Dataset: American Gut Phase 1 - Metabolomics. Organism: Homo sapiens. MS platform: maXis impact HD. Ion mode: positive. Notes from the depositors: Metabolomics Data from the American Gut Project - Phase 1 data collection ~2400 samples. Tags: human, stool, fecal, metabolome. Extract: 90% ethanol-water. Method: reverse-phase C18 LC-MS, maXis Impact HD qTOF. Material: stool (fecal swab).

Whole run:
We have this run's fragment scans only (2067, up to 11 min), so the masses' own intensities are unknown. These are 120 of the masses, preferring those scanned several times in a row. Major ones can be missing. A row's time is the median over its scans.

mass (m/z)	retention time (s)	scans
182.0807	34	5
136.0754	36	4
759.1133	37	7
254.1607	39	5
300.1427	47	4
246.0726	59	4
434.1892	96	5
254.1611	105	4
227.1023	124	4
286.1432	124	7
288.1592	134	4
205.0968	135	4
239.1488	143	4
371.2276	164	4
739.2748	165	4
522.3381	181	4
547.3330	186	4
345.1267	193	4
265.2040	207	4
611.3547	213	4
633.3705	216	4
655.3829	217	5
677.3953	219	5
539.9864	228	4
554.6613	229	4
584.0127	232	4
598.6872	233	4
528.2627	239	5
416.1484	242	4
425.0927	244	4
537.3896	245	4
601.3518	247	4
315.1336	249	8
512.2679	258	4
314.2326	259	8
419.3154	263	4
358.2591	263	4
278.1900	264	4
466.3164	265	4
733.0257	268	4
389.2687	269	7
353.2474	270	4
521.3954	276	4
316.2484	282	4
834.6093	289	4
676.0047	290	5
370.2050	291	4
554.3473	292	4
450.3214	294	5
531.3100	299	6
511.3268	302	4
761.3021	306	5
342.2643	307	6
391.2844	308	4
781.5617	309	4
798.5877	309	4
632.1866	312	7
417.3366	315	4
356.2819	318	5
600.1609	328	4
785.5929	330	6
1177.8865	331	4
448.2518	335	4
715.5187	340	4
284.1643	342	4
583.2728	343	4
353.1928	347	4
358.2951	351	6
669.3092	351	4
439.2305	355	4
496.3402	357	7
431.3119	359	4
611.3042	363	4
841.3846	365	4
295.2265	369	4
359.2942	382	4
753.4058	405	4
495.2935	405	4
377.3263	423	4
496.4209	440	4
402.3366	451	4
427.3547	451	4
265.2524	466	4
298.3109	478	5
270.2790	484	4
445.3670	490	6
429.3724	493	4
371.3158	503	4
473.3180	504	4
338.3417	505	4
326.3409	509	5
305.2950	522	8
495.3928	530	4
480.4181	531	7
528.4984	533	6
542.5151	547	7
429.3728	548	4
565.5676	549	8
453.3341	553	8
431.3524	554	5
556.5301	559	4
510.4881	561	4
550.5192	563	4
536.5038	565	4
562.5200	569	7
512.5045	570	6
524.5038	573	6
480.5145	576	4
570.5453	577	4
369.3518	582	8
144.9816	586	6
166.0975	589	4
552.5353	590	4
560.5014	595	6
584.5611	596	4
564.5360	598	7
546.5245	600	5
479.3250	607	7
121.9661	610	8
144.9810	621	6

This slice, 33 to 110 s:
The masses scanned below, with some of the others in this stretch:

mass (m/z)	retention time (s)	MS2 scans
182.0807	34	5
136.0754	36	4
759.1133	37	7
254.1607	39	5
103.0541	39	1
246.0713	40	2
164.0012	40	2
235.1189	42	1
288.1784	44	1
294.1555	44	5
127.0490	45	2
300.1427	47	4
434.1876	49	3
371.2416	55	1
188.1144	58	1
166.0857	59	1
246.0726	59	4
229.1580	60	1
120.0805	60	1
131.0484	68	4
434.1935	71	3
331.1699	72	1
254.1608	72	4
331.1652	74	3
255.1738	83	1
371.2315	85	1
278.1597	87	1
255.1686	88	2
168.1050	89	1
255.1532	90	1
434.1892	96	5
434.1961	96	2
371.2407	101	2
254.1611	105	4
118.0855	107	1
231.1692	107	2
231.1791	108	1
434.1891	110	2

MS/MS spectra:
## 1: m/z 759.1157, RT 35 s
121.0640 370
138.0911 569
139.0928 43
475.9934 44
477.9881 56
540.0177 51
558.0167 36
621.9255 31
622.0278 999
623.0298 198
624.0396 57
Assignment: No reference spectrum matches. Formula: undetermined. Small ions: 138.0911 C8H12NO+, 121.0640 C8H9O+.

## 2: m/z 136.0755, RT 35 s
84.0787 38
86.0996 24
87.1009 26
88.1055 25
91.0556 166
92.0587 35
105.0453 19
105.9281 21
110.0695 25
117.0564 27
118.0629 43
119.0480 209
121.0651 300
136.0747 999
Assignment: The ion is C8H10NO+. A better scan would help confirm this.

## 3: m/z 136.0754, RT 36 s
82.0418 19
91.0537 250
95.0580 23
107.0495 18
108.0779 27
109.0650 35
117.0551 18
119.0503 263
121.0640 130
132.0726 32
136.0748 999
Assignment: The ion is C8H10NO+. Possibly formed in the source.

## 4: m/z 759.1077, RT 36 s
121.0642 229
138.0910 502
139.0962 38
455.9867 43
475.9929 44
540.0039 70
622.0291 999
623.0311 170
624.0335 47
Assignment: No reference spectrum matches. Formula: undetermined. Small ions: 138.0910 C8H12NO+, 121.0642 C8H9O+.

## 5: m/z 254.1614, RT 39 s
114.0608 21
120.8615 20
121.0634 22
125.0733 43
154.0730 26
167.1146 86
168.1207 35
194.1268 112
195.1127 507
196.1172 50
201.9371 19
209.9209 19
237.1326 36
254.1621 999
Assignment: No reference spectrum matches. Formula: undetermined.

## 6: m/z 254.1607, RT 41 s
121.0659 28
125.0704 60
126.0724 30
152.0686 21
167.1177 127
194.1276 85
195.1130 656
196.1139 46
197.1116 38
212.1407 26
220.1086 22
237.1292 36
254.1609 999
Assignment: Likely formula C11H19N5O2 ([M+H]+, ion C11H20N5O2+). Estimated probability 0.85. Likely class: Carboxylic acids and derivatives. A better scan would help confirm this.
Ranked candidates for C11H19N5O2 [M+H]+: Verpacamide A, NC(N)=NCCCC1NC(=O)C2CCCN2C1=O, p=0.41; none of these, p=0.59
Annotated peaks: 125.0704: C6H9N2O+; 167.1177: C9H15N2O+; 194.1276: C10H16N3O+; 195.1130: C10H15N2O2+; 254.1609: C11H20N5O2+ (precursor)

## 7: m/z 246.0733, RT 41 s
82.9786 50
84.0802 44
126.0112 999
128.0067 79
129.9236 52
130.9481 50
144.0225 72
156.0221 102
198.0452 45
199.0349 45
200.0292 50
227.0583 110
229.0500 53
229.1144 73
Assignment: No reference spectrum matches. Candidate ion formulas, none certain: C9H16N3OS2+ 0.19.

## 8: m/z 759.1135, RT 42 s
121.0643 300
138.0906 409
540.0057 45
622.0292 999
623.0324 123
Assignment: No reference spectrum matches. Formula: undetermined. Small ions: 138.0906 C8H12NO+, 121.0643 C8H9O+.

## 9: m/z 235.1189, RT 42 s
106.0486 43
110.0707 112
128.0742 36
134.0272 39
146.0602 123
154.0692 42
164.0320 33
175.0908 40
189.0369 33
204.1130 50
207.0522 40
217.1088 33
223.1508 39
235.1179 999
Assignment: [M+H]+ of C11H14N4O2; best candidate, uncertain: Cyclo(his-pro), O=C1C(Cc2cnc[nH]2)N=C(O)C2CCCN12.

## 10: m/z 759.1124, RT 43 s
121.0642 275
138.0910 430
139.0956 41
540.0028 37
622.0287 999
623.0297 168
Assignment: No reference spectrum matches. Formula: undetermined. Small ions: 138.0910 C8H12NO+, 121.0642 C8H9O+.

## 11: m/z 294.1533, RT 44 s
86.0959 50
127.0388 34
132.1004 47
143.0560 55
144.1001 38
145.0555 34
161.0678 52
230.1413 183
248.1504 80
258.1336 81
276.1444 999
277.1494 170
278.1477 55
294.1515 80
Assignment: The ion is C12H24NO7+. A better scan would help confirm this.

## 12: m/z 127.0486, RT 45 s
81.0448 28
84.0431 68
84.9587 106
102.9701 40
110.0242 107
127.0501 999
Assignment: Likely formula C5H6N2O2 ([M+H]+, ion C5H7N2O2+). Estimated probability 0.71.
Annotated peaks: 81.0448: C4H5N2+; 84.0431: C4H6NO+; 110.0242: C5H4NO2+; 127.0501: C5H7N2O2+ (precursor)

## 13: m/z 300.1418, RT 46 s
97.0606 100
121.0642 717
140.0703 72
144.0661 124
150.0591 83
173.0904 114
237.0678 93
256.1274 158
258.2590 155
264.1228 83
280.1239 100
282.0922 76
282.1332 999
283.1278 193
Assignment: The ion is C12H23NNaO6+. Another ion of the same compound would help confirm this.

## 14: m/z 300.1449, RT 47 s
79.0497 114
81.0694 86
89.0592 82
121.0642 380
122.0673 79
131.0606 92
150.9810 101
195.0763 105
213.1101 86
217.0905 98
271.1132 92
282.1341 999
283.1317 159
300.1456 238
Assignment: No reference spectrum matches. Formula: undetermined. Precursor loses H2O to 282.1341. Small ions: 121.0642 C8H9O+, 89.0592 C4H9O2+, 81.0694 C6H9+.

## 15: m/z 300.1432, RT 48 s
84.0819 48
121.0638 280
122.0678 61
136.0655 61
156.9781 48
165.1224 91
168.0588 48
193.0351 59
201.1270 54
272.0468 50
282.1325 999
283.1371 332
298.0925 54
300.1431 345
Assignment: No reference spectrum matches. Formula: undetermined. Precursor loses H2O to 282.1325. Small ions: 165.1224 C6H17N2O3+.

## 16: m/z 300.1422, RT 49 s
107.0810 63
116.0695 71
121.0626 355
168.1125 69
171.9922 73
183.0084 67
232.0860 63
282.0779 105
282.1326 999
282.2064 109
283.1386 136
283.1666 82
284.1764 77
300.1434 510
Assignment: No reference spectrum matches. Formula: undetermined. Small ions: 168.1125 C8H14N3O+, 107.0810 C3H11N2O2+.

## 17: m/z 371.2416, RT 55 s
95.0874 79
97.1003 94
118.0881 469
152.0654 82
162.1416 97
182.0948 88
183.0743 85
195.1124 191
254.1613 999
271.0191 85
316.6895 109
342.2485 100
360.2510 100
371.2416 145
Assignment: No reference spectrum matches. Formula: undetermined. Small ions: 97.1003 C7H13+.

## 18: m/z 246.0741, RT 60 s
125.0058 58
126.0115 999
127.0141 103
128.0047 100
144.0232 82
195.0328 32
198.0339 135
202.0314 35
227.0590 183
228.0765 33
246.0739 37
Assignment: Reads as iron adduct ion (FeC10H22OS+). Estimated probability 0.53.

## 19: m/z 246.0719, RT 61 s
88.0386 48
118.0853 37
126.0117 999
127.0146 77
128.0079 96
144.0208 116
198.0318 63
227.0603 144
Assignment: Reads as iron adduct ion (FeC10H22OS+). Estimated probability 0.53.

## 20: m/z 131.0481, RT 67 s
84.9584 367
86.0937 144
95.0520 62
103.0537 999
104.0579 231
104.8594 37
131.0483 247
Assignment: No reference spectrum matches. Formula: undetermined. Precursor loses CO to 103.0537. Small ions: 103.0537 C8H7+.

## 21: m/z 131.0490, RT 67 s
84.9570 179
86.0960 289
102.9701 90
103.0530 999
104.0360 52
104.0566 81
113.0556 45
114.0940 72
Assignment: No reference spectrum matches. Formula: undetermined. Precursor loses CO to 103.0530.

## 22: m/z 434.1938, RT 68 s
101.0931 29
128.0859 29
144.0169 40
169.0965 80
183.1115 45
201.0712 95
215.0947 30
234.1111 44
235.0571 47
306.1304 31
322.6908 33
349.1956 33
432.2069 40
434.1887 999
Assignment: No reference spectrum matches. Formula: undetermined. Small ions: 169.0965 C8H13N2O2+.

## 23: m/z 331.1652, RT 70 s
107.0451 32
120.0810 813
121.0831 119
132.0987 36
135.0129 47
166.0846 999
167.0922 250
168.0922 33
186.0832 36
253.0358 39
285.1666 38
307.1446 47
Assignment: [2M+H]+ of C9H11NO2, probably Phenylalanine, NC(Cc1ccccc1)C(=O)O. Another ion of the same compound would help confirm this. Estimated probability 0.76.
Annotated peaks: 120.0810: C8H10N+ phenylalanine immonium; 166.0846: C9H12NO2+

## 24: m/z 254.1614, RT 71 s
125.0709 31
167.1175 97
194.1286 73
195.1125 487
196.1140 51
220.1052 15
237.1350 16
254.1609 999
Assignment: [M+H]+ of C11H19N5O2; a weak lead is Verpacamide A, NC(N)=NCCCC1NC(=O)C2CCCN2C1=O or something close to it. Estimated probability 0.59. Likely class: Carboxylic acids and derivatives.
Annotated peaks: 125.0709: C6H9N2O+; 167.1175: C9H15N2O+; 194.1286: C10H16N3O+; 195.1125: C10H15N2O2+; 254.1609: C11H20N5O2+ (precursor)

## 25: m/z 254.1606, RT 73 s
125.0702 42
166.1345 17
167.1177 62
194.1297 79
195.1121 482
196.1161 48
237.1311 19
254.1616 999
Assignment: [M+H]+ of C11H19N5O2; a weak lead is Verpacamide A, NC(N)=NCCCC1NC(=O)C2CCCN2C1=O or something close to it. Estimated probability 0.60. Likely class: Carboxylic acids and derivatives.
Annotated peaks: 125.0702: C6H9N2O+; 167.1177: C9H15N2O+; 195.1121: C10H15N2O2+; 254.1616: C11H20N5O2+ (precursor)

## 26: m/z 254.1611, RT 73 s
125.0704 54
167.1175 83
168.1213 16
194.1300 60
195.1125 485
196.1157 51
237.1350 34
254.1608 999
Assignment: [M+H]+ of C11H19N5O2; a weak lead is Verpacamide A, NC(N)=NCCCC1NC(=O)C2CCCN2C1=O or something close to it. Estimated probability 0.59. Likely class: Carboxylic acids and derivatives.
Annotated peaks: 125.0704: C6H9N2O+; 167.1175: C9H15N2O+; 195.1125: C10H15N2O2+; 254.1608: C11H20N5O2+ (precursor)

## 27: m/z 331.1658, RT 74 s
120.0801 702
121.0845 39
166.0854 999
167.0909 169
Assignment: Neutral formula C9H11NO2 ([2M+H]+); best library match Phenylalanine, SMILES c1ccccc1CC(N)C(=O)O. Compound class: Organic acids and derivatives / Carboxylic acids and derivatives.
Annotated peaks: 120.0801: C8H10N+ phenylalanine immonium; 166.0854: C9H12NO2+

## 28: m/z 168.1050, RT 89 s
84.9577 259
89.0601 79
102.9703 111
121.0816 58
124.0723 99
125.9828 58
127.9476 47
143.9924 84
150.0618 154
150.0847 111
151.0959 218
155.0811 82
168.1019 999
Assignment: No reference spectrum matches. Formula: undetermined.

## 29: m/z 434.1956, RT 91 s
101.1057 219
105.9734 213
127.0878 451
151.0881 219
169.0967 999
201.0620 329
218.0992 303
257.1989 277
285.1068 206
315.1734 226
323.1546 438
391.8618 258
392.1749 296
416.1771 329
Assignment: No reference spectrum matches. Formula: undetermined. Small ions: 169.0967 C8H13N2O2+.

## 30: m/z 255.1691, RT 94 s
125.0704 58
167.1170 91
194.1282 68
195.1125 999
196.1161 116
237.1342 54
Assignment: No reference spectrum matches. Formula: undetermined. Small ions: 167.1170 C9H15N2O+, 125.0704 C6H9N2O+.

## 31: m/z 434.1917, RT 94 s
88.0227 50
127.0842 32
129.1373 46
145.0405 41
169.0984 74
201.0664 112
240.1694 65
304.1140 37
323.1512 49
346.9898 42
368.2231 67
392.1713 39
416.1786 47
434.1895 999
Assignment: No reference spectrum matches. Formula: undetermined. Precursor loses H2O to 416.1786.

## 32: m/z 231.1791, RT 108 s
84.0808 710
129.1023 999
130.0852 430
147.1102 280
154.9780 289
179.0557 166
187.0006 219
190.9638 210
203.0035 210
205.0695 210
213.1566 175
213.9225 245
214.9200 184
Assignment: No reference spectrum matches. Formula: undetermined.

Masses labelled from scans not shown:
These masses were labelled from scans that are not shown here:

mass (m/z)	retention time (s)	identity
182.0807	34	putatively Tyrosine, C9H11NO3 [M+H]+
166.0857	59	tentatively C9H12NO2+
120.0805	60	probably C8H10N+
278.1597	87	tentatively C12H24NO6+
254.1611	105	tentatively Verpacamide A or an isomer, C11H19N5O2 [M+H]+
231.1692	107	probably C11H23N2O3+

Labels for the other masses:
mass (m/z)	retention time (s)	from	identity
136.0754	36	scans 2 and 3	probably C8H10NO+
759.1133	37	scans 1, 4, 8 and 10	no label
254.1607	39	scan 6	probably C11H19N5O2 [M+H]+
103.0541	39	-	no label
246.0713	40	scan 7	no label
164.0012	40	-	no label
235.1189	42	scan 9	tentatively Cyclo(his-pro), C11H14N4O2 [M+H]+
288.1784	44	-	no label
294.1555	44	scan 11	probably C12H24NO7+
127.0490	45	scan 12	probably C5H6N2O2 [M+H]+
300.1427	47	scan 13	probably C12H23NNaO6+
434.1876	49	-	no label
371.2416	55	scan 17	no label
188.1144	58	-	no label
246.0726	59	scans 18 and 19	probably an iron adduct ion
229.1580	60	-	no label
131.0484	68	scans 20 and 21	no label
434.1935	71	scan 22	no label
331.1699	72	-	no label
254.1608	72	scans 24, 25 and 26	tentatively Verpacamide A or an isomer, C11H19N5O2 [M+H]+
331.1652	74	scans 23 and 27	likely Phenylalanine, C9H11NO2 [2M+H]+
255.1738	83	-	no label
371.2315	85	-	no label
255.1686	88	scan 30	no label
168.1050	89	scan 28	no label
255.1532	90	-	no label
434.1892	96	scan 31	no label
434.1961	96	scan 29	no label
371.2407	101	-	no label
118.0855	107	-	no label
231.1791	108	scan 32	no label
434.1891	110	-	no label